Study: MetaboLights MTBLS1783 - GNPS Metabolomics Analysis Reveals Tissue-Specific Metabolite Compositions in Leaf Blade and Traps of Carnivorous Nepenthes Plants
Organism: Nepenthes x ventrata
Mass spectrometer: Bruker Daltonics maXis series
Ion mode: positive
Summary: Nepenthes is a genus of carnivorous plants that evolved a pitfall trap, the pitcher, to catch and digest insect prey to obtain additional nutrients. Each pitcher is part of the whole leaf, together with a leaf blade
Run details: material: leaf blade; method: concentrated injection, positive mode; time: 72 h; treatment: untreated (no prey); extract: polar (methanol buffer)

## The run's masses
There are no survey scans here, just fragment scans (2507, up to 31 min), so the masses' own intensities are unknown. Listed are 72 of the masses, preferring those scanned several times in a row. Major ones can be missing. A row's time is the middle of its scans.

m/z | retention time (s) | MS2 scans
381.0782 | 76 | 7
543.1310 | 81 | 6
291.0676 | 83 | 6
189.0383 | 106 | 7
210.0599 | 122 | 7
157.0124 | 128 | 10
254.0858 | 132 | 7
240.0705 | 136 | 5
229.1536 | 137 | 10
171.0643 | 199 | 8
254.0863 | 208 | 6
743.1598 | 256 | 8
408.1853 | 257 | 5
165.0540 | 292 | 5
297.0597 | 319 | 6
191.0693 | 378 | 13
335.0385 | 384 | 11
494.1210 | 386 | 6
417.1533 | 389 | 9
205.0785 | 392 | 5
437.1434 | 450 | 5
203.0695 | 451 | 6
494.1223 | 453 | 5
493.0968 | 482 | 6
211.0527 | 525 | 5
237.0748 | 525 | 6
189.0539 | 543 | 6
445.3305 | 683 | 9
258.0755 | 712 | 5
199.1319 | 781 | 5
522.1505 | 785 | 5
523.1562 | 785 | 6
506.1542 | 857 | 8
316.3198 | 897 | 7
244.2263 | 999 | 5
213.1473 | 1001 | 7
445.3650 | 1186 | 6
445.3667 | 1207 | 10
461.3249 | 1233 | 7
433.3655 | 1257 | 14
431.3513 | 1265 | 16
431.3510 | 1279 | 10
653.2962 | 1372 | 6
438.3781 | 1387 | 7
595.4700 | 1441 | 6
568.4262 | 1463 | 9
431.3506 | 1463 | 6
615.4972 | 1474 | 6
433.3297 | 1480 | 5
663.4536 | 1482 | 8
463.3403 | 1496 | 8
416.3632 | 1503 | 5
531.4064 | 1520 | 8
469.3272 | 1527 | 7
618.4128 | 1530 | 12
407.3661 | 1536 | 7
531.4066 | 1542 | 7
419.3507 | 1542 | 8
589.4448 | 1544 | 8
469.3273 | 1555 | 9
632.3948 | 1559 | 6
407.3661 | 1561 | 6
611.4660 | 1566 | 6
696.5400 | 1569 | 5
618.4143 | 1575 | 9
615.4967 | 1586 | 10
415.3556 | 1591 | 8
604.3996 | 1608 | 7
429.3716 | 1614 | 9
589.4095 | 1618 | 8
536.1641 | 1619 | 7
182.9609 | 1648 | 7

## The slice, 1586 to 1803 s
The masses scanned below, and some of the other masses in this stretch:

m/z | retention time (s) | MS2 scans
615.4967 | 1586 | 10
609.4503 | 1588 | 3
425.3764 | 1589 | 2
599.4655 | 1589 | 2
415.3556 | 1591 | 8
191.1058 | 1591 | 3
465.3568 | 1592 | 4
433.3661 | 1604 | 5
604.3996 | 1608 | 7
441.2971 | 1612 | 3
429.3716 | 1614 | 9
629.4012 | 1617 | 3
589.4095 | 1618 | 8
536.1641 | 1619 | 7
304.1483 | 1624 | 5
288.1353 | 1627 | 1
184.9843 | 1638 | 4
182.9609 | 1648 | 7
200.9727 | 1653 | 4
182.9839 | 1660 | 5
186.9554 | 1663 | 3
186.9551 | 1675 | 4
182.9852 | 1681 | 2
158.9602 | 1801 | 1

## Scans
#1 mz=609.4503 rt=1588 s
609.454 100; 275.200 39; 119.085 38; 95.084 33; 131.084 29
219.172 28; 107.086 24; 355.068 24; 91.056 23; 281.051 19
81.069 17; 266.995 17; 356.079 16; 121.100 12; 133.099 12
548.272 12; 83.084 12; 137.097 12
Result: Fragments with one fitting formula: 121.100 C9H13+, 119.085 C9H11+, 107.086 C8H11+, 81.069 C6H9+. No formula scored well. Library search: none.

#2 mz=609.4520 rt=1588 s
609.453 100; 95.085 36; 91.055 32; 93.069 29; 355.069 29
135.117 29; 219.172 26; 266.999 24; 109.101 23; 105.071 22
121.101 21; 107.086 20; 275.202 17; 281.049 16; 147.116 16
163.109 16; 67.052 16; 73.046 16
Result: Fragments with one fitting formula: 147.116 C11H15+, 135.117 C10H15+, 121.101 C9H13+, 109.101 C8H13+, 107.086 C8H11+, 95.085 C7H11+, 93.069 C7H9+, 91.055 C7H7+. Often a marker: 91.055 (benzyl or tropylium); isomers are possible. No formula scored well. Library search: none.

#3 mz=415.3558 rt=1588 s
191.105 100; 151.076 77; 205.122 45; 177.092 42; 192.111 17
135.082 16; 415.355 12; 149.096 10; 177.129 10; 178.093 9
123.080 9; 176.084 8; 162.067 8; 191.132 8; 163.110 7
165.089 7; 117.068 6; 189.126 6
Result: Ion formula probably C28H47O2+. Estimated probability 0.55.
Candidates for C28H46O2 [M+H]+, with the chance of each:
- CC(=CCC1=CC(=O)C(C)=C(C)C1=O)CCCC(C)CCCC(C)CCCC(C)C: 0.15
- CC(C)=CCCC(C)CCCC(C)CCCC1(C)CCc2cc(O)c(C)c(C)c2O1: 0.08
- none of these: 0.77
Assigned peaks:
- 415.355 C28H47O2+ (precursor)
- 205.122 C13H17O2+
- 191.105 C12H15O2+
- 189.126 C13H17O+
- 177.092 C11H13O2+
- 163.110 C11H15O+
- 149.096 C10H13O+
- 123.080 C8H11O+

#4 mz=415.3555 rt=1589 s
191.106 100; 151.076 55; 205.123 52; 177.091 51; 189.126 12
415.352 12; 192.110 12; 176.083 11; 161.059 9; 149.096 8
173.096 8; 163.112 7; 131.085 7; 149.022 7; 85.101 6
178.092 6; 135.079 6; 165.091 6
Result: Ion formula probably C28H47O2+. Estimated probability 0.55.
Candidates for C28H46O2 [M+H]+, with the chance of each:
- CC(=CCC1=CC(=O)C(C)=C(C)C1=O)CCCC(C)CCCC(C)CCCC(C)C: 0.15
- CC(C)=CCCC(C)CCCC(C)CCCC1(C)CCc2cc(O)c(C)c(C)c2O1: 0.08
- none of these: 0.77
Assigned peaks:
- 415.352 C28H47O2+ (precursor)
- 205.123 C13H17O2+
- 191.106 C12H15O2+
- 189.126 C13H17O+
- 177.091 C11H13O2+
- 176.083 C11H12O2+•
- 173.096 C12H13O+
- 165.091 C10H13O2+
- 163.112 C11H15O+
- 161.059 C10H9O2+
- 151.076 C9H11O2+
- 149.096 C10H13O+
- 135.079 C9H11O+
- 131.085 C10H11+
- 85.101 C6H13+

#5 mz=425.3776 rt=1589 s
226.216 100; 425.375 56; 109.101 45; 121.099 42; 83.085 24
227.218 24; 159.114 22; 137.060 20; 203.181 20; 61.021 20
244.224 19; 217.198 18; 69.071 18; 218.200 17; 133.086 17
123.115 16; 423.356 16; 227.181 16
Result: Composition C30H49O+; not identified further. This scan alone may not settle the call. Much of the strong signal is not assigned to this ion.

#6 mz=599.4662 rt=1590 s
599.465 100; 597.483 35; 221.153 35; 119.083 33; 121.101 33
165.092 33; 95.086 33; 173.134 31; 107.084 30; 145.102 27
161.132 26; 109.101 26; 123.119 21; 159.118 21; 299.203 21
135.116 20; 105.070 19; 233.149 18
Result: Ion formula probably C38H63O5+.

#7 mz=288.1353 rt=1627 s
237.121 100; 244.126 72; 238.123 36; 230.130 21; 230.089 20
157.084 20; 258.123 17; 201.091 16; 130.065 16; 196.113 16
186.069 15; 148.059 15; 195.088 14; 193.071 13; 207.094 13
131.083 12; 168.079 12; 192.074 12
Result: Fragments with one fitting formula: 130.065 C9H8N+. Often a marker: 130.065 (indole methylene); isomers are possible. No formula scored well. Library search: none.

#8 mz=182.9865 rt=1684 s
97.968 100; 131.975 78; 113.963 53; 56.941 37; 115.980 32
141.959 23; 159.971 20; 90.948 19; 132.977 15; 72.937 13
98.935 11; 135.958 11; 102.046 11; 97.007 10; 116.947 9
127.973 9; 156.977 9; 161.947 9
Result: Likely inorganic or metal-containing ion. Estimated probability 0.65.

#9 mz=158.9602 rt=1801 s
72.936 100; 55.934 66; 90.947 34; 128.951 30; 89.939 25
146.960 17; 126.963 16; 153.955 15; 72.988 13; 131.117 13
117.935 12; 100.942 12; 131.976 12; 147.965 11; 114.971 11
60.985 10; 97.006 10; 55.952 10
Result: Likely inorganic or metal-containing ion. Estimated probability 0.80.

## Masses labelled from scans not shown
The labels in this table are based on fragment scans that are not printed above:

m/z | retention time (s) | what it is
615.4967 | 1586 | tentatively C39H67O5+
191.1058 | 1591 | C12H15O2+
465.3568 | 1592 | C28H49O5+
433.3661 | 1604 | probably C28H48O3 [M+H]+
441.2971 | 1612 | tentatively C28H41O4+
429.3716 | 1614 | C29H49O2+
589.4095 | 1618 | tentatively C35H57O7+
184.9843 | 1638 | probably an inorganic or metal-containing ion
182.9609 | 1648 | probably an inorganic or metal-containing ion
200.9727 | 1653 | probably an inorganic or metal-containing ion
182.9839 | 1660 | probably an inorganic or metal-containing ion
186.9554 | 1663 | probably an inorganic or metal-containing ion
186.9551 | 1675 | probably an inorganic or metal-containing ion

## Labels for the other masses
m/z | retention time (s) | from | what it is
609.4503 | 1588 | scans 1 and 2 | unassigned
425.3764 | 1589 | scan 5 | probably C30H49O+ (the spectrum may be mixed)
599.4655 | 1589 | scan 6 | tentatively C38H63O5+
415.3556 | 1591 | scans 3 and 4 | tentatively C28H47O2+
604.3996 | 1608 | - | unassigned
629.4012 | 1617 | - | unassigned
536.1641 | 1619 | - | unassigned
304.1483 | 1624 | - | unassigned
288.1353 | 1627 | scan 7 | unassigned
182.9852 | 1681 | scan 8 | probably an inorganic or metal-containing ion
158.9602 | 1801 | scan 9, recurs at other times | probably an inorganic or metal-containing ion (perhaps background, or a peak's tail)